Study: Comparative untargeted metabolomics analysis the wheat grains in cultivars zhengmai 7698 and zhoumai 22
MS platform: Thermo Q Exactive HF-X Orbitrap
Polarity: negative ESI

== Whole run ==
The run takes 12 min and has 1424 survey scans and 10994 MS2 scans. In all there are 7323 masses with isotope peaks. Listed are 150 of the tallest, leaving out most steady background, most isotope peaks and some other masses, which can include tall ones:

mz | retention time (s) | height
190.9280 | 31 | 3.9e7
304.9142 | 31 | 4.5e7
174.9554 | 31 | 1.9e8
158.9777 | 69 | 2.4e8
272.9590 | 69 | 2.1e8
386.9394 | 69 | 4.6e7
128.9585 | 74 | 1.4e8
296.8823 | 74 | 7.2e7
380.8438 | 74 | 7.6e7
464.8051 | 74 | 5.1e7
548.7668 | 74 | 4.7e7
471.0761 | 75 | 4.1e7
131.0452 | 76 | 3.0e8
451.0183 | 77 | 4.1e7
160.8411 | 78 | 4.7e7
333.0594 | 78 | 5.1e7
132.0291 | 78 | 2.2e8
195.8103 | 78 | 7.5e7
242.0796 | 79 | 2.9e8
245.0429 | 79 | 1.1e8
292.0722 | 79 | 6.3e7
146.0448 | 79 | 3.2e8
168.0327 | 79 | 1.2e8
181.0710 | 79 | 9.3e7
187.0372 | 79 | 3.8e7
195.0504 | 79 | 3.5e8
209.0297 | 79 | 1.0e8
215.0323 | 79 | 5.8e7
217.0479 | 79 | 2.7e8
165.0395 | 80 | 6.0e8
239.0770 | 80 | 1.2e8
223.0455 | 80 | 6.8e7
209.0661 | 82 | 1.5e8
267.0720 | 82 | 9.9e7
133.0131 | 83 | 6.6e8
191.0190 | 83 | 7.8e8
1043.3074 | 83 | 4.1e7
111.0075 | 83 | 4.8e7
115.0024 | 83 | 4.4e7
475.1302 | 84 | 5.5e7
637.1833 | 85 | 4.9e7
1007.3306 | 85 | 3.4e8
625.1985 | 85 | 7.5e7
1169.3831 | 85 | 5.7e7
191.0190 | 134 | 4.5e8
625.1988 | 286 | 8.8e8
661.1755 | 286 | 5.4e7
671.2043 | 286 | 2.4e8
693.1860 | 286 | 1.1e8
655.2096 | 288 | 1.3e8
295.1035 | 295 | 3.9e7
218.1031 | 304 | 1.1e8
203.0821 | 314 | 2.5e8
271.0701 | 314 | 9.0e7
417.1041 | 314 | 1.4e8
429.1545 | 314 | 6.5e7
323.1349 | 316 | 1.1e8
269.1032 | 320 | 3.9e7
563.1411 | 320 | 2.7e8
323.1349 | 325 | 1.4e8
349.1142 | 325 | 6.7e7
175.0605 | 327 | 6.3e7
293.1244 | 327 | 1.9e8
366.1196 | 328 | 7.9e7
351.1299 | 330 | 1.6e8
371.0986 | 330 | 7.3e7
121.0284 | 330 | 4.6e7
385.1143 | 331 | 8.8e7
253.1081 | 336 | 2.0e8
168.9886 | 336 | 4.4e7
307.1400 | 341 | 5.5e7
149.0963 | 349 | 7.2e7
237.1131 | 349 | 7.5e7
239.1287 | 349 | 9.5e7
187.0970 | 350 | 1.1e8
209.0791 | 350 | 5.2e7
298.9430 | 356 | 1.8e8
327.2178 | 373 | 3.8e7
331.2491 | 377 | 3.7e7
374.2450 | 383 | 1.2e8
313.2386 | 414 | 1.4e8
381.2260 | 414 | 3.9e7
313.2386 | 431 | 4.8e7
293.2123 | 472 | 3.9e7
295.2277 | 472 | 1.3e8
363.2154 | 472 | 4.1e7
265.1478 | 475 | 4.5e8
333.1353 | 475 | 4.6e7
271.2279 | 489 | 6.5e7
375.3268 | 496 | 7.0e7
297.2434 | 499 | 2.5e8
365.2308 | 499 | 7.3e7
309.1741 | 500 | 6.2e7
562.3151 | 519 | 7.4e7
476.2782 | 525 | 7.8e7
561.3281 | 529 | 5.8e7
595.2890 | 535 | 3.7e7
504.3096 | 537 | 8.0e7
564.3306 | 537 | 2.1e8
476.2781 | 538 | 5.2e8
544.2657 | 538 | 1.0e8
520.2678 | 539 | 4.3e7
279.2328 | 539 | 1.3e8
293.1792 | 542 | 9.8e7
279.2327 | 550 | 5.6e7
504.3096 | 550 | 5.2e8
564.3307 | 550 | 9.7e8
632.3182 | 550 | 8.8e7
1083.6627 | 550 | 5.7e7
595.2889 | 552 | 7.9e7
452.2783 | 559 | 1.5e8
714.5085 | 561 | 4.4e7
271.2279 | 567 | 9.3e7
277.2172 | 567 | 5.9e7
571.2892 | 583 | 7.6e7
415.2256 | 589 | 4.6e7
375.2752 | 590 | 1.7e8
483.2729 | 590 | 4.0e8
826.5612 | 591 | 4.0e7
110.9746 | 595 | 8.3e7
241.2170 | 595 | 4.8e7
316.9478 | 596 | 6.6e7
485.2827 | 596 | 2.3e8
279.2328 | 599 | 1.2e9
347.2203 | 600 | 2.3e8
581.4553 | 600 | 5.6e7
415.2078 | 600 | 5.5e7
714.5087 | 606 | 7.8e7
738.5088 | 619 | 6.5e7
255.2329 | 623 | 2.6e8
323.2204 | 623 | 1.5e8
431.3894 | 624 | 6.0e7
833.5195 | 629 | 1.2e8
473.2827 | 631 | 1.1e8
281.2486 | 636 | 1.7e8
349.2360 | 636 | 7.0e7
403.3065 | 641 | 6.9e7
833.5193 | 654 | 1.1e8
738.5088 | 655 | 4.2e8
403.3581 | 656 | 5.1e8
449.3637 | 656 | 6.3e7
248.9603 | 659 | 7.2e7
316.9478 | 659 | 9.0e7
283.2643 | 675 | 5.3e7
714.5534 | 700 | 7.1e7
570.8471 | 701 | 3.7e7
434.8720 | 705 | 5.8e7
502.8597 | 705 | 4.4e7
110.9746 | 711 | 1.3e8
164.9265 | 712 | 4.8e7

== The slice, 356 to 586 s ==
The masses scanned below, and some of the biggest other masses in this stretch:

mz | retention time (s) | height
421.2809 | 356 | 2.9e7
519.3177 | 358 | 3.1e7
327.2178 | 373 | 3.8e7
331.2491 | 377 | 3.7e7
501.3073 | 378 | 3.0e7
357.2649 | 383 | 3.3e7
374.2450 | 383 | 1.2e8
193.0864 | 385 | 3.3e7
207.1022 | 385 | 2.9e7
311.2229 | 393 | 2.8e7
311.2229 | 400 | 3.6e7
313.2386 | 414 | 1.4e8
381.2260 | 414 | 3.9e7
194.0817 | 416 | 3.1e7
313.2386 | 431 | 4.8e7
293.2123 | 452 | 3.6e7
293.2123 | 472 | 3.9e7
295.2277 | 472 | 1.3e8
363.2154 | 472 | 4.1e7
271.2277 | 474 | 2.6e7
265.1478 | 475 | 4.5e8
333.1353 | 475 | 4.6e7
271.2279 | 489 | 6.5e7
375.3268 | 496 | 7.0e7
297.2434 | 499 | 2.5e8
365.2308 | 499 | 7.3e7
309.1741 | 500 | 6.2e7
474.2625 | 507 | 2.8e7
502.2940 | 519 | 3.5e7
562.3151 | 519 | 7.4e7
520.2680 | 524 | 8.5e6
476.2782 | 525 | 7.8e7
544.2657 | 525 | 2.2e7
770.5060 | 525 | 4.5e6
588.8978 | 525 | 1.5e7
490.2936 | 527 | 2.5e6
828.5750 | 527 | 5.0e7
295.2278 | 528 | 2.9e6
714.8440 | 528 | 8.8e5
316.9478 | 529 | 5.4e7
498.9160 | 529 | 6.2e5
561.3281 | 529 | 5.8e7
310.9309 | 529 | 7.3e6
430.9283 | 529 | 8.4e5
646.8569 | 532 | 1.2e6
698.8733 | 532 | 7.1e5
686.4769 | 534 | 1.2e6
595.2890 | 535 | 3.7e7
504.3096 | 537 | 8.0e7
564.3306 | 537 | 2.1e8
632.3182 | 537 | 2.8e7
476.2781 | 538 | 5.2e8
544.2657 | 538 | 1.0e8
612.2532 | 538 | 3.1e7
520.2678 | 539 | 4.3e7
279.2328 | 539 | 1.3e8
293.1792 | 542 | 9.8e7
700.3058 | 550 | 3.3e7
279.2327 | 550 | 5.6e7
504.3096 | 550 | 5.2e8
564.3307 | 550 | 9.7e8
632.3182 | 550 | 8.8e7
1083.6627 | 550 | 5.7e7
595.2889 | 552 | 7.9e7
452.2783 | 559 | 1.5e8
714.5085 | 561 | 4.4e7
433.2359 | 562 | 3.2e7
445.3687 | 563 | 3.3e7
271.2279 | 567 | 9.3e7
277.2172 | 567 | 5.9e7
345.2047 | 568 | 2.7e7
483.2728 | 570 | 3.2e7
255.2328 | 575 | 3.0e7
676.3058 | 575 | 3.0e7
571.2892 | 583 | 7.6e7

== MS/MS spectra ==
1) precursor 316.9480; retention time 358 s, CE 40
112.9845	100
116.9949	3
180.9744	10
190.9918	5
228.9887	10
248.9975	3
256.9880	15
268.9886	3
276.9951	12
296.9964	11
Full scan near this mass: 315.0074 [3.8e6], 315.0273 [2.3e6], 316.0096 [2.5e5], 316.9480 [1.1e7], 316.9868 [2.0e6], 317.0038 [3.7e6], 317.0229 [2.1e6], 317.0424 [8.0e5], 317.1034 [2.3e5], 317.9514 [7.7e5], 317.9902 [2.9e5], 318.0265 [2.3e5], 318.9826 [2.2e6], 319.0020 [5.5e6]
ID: Reads as salt cluster ion (C5HO6F6Na2-).

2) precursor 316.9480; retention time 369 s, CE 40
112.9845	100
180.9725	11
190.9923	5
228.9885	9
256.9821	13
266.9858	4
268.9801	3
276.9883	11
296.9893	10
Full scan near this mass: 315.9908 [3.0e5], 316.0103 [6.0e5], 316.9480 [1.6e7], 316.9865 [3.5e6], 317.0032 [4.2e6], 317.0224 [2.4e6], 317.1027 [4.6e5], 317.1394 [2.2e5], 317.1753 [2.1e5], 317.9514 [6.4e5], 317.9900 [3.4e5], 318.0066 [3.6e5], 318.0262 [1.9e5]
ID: Reads as salt cluster ion (C5HO6F6Na2-).

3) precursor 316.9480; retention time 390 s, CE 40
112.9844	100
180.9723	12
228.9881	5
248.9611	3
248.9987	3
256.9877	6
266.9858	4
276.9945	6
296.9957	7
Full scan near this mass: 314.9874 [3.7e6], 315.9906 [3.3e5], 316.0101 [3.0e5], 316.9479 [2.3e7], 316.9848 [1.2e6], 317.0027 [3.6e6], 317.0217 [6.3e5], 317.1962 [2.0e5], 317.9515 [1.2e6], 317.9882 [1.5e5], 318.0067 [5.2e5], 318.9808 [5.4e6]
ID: Reads as salt cluster ion (C5HO6F6Na2-).

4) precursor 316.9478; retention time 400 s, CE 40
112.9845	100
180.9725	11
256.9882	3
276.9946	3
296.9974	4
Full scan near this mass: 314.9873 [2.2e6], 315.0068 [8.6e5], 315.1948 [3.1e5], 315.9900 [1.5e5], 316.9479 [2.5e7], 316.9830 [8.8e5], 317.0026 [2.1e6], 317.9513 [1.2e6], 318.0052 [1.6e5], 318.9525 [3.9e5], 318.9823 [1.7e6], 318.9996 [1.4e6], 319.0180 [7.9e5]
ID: Likely inorganic or metal-containing ion.

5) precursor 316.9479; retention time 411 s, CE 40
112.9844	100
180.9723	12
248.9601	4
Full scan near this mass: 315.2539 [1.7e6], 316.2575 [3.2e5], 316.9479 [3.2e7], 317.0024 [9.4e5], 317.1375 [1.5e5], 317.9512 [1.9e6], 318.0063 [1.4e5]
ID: Reads as salt cluster ion (C5HO6F6Na2-).

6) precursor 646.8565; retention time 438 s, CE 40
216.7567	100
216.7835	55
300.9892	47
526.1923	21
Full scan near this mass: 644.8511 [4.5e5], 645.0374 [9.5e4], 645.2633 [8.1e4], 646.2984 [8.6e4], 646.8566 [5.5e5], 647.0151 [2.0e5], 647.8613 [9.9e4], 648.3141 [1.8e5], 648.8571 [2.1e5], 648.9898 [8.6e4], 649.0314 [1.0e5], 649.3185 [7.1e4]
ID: Likely inorganic or metal-containing ion.

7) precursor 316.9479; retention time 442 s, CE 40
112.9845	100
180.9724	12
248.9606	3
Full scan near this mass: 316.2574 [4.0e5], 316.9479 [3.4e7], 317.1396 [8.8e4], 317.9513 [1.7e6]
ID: Reads as salt cluster ion (C5HO6F6Na2-).

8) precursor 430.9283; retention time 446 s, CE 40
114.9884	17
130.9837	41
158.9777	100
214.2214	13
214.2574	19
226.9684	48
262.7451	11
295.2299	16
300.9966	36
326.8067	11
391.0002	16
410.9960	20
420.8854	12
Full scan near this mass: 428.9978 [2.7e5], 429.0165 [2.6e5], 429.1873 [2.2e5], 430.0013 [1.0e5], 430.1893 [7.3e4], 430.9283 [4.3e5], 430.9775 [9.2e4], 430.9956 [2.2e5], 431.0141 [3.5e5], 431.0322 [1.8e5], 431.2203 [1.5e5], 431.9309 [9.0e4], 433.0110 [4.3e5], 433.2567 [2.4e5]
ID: Likely inorganic or metal-containing ion. The spectrum may be mixed.

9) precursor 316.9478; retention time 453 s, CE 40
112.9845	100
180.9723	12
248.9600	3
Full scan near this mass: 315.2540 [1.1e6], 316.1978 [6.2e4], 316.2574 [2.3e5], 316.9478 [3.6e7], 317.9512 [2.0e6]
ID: Reads as salt cluster ion (C5HO6F6Na2-).

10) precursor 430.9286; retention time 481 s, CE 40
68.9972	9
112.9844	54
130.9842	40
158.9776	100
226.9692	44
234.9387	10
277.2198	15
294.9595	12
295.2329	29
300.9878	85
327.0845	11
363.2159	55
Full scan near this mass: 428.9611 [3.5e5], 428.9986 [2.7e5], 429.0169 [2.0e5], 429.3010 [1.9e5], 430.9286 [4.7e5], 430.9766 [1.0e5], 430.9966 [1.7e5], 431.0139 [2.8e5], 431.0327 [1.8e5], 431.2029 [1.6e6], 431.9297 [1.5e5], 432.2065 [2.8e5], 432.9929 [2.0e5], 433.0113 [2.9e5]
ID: Likely inorganic or metal-containing ion. The spectrum may be mixed.

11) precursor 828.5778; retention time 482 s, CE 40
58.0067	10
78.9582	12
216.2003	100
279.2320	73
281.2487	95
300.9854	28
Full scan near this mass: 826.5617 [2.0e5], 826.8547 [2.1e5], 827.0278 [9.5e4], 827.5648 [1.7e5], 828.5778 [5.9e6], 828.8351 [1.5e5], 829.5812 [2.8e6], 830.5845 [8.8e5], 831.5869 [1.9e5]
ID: C45H83NO10P-; most likely C44H82NO8P as [M+HCOO]-. No structure assigned. This scan alone may not settle the call.
Peak formulas, by exact mass: 78.9582 = O3P-; 279.2320 = C18H31O2-

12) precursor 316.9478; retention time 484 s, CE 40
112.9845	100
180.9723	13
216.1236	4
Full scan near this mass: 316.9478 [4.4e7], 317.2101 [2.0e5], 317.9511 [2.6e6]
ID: Reads as salt cluster ion (C5HO6F6Na2-).

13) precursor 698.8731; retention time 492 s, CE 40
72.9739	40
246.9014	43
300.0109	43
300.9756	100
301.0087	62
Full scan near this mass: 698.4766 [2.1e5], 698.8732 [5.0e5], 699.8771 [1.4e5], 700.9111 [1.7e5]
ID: Likely inorganic or metal-containing ion.

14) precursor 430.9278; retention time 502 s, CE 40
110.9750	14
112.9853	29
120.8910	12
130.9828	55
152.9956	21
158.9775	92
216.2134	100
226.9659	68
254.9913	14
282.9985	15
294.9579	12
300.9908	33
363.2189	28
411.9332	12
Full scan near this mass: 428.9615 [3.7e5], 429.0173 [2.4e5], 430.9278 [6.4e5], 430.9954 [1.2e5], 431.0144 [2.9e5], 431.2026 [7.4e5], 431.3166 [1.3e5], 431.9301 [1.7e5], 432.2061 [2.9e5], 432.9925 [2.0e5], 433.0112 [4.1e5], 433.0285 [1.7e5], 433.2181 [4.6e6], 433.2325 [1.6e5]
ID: Likely inorganic or metal-containing ion. This scan alone may not settle the call. The spectrum may be mixed.

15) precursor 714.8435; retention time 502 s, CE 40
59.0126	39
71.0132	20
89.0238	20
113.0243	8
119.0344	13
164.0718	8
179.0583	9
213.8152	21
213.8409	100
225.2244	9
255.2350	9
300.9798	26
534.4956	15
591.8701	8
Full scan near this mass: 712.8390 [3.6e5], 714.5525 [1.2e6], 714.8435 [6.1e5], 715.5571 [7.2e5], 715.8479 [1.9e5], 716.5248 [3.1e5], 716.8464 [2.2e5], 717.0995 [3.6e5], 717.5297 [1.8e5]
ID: Not annotated. The spectrum may be mixed.

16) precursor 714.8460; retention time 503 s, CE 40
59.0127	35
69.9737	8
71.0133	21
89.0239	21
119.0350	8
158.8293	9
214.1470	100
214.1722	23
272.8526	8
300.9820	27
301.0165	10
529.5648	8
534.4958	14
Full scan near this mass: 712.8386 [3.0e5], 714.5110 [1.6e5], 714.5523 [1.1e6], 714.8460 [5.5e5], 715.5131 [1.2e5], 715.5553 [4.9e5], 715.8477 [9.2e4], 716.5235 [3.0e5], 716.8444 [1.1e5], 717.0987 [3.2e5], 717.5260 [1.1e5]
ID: No annotation. The spectrum may be mixed.

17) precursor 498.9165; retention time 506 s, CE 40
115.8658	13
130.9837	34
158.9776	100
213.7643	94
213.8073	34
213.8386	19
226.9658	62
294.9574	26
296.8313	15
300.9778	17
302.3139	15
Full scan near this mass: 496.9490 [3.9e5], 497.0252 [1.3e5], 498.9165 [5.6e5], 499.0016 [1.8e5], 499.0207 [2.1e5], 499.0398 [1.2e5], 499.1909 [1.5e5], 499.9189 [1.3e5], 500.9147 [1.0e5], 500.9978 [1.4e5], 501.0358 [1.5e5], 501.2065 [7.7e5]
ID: Likely inorganic or metal-containing ion. The spectrum may be mixed.

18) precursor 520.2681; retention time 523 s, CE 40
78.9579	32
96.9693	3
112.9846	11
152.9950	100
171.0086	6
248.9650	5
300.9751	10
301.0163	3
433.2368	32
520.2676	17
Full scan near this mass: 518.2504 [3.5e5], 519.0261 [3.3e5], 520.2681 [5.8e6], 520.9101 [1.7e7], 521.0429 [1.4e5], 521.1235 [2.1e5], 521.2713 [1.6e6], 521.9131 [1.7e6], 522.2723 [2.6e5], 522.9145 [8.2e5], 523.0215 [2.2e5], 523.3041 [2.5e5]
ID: C24H43NO9P-; most likely C24H44NO9P as [M-H]-. No structure assigned.
Peak formulas, by exact mass: 78.9579 = O3P-; 152.9950 = C3H6O5P-; 520.2676 = C24H43NO9P- (precursor)

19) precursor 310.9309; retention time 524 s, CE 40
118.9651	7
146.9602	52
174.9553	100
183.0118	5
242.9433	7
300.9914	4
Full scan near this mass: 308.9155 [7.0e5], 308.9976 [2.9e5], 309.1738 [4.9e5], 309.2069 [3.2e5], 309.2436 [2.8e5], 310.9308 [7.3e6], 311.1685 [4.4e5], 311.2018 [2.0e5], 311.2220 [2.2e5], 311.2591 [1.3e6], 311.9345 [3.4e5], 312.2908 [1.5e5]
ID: Likely inorganic or metal-containing ion.

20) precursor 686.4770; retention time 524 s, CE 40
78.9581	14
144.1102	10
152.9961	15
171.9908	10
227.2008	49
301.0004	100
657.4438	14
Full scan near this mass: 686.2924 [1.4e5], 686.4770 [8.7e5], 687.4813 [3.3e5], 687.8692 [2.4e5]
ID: Ion formula probably C37H69NO8P-. This scan alone may not settle the call.

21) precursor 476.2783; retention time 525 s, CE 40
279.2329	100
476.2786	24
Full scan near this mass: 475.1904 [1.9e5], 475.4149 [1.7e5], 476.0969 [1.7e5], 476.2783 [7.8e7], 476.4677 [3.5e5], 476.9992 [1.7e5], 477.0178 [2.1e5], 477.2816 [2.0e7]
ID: [M-H]- of LPE 18:2, C23H44NO7P (rule-based lipid annotation).

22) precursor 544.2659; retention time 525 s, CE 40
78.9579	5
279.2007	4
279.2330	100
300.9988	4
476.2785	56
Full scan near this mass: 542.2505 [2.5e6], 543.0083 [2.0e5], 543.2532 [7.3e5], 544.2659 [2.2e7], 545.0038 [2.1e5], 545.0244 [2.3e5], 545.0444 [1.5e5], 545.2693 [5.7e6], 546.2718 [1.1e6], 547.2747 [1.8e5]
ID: Appears at about the same time as scan 21, and the two masses fit one molecule, C23H44NO7P, as [M-H]- there and [M-H+HCOONa]- here. The ion is then C24H44NNaO9P-.

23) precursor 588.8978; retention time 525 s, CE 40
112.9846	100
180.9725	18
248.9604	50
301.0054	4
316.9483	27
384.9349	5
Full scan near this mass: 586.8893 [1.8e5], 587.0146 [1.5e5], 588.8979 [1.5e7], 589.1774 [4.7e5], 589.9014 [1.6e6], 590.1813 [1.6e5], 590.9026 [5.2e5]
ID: Likely inorganic or metal-containing ion.

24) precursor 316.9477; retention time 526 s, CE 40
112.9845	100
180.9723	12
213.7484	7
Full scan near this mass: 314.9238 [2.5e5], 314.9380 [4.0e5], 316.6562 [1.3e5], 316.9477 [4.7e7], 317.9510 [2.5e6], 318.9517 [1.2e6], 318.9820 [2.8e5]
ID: Reads as salt cluster ion (C5HO6F6Na2-).

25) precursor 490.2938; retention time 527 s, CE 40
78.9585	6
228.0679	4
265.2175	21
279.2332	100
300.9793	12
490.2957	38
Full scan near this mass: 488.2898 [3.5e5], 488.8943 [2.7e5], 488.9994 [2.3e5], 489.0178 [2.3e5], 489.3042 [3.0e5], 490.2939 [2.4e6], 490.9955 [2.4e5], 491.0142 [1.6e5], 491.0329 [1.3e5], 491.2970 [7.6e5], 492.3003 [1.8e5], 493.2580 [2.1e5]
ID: Ion formula probably C24H45NO7P-. Another ion of the same compound would help confirm this.

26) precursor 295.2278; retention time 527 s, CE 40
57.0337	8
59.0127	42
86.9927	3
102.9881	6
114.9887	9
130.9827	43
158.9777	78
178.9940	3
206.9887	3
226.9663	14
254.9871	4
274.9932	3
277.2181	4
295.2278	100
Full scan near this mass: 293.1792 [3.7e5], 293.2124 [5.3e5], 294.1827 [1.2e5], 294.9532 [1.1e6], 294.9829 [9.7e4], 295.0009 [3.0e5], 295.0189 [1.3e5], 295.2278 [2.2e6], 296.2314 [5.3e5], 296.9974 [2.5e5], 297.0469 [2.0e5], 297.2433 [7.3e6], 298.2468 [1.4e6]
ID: No annotation.

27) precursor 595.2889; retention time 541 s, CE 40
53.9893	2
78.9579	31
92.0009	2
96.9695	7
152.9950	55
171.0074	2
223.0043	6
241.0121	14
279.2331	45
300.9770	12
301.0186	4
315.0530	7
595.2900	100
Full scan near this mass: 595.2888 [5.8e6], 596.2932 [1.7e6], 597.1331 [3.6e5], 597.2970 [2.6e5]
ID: C27H49O12P, seen as [M-H]-: LPI 18:2.
Peak formulas, by exact mass: 78.9579 = O3P-; 96.9695 = H2O4P-; 152.9950 = C3H6O5P-; 595.2900 = C27H48O12P- (precursor)

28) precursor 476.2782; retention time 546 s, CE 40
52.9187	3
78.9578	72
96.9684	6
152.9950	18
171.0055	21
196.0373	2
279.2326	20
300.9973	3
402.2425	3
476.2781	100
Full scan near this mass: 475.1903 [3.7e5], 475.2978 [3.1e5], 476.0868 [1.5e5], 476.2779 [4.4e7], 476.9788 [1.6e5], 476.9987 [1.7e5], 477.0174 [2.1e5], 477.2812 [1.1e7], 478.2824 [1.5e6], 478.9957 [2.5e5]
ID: Lipid: LPE 18:2 (C23H44NO7P, [M-H]-). The chain is known only by its carbons and double bonds.
Peak formulas, by exact mass: 78.9578 = O3P-; 96.9684 = H2O4P-; 152.9950 = C3H6O5P-; 171.0055 = C3H8O6P-; 476.2781 = C23H43NO7P- (precursor)

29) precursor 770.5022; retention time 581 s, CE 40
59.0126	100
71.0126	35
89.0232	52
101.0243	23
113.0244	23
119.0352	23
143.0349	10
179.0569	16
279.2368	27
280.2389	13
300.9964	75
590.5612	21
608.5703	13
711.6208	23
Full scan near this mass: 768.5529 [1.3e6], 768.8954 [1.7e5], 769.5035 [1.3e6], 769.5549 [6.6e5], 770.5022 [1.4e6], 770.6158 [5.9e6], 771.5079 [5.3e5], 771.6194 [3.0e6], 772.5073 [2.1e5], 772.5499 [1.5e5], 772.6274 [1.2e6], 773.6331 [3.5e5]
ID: Ion formula probably C42H74O10P-. The spectrum may be mixed.

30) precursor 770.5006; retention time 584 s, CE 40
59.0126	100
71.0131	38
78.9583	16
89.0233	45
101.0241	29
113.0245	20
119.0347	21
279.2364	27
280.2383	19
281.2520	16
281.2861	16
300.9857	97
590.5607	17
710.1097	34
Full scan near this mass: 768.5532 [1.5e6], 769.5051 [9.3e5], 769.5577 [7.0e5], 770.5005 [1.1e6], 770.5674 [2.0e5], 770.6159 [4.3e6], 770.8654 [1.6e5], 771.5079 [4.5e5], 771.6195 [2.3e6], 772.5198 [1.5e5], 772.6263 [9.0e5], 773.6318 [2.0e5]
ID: Not annotated. The spectrum may be mixed.

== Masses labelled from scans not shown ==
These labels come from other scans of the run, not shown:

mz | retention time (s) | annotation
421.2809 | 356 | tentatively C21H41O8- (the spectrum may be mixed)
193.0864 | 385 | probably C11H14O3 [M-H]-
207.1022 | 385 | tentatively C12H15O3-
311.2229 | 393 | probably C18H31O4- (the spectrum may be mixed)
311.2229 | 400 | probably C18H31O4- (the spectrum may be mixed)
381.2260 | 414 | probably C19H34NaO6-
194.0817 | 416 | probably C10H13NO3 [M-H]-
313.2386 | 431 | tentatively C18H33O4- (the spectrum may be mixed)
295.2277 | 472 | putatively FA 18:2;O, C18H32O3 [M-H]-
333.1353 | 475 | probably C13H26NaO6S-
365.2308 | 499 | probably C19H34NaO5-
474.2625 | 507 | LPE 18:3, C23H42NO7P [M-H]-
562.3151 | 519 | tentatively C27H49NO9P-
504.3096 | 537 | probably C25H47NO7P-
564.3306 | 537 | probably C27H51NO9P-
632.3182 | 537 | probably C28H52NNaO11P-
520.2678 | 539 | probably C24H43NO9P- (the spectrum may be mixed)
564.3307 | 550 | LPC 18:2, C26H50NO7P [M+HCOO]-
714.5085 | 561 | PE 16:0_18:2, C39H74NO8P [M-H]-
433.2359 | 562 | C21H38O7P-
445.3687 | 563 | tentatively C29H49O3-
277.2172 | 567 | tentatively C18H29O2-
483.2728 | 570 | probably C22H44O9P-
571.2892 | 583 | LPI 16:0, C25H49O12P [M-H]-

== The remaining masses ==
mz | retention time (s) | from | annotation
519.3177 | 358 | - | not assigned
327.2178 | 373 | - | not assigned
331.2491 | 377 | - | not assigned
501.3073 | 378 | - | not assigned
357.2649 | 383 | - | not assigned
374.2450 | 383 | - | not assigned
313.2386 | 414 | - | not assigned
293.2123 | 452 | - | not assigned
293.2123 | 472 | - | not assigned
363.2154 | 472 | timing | probably [M-H+HCOONa]- of the molecule that gives 295.2277 (putatively FA 18:2;O)
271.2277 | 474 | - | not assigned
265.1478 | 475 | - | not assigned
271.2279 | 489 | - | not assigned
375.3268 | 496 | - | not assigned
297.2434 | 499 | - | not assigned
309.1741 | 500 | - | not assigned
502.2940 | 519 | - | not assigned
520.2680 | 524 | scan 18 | probably C24H44NO9P [M-H]-
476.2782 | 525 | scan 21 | LPE 18:2, C23H44NO7P [M-H]-
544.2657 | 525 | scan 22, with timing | probably [M-H+HCOONa]- of the molecule that gives 476.2782 (LPE 18:2)
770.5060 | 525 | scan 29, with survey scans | probably an isotope peak of 769.5026
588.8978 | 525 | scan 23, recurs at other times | probably an inorganic or metal-containing ion (perhaps background, or a peak's tail)
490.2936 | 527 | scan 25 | tentatively C24H45NO7P-
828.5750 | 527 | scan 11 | probably C44H82NO8P [M+HCOO]-
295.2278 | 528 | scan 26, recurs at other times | not assigned (perhaps background, or a peak's tail)
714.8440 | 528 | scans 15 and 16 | not assigned
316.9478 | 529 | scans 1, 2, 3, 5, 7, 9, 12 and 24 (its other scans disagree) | probably a salt cluster ion
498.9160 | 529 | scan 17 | probably an inorganic or metal-containing ion
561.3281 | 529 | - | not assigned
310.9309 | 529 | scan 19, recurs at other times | probably an inorganic or metal-containing ion (perhaps background, or a peak's tail)
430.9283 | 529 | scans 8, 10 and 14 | probably an inorganic or metal-containing ion
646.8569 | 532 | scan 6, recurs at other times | probably an inorganic or metal-containing ion (perhaps background, or a peak's tail)
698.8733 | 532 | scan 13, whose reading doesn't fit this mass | not assigned
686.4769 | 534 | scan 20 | tentatively C37H69NO8P-
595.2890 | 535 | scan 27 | putatively LPI 18:2, C27H49O12P [M-H]-
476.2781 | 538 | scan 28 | LPE 18:2, C23H44NO7P [M-H]-
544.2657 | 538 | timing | probably [M-H+HCOONa]- of the molecule that gives 476.2781 (LPE 18:2)
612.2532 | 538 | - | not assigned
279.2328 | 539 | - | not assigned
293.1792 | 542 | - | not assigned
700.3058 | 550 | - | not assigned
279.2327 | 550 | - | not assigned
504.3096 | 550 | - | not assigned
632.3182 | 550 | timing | probably [M+HCOO+HCOONa]- of the molecule that gives 564.3307 (LPC 18:2)
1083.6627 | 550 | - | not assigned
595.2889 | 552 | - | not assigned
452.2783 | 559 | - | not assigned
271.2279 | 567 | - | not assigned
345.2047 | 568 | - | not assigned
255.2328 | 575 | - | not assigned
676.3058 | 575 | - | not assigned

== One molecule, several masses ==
- At 472 s, 2 masses probably come from one molecule, putatively FA 18:2;O (C18H32O3): 295.2277 [M-H]- and 363.2154 [M-H+HCOONa]-.
- At 525 s, 2 masses probably come from one molecule, LPE 18:2 (C23H44NO7P): 476.2782 [M-H]- and 544.2657 [M-H+HCOONa]-.
- At 538 s, 2 masses probably come from one molecule, LPE 18:2 (C23H44NO7P): 476.2781 [M-H]- and 544.2657 [M-H+HCOONa]-.
- At 550 s, 2 masses probably come from one molecule, LPC 18:2 (C26H50NO7P): 564.3307 [M+HCOO]- and 632.3182 [M+HCOO+HCOONa]-.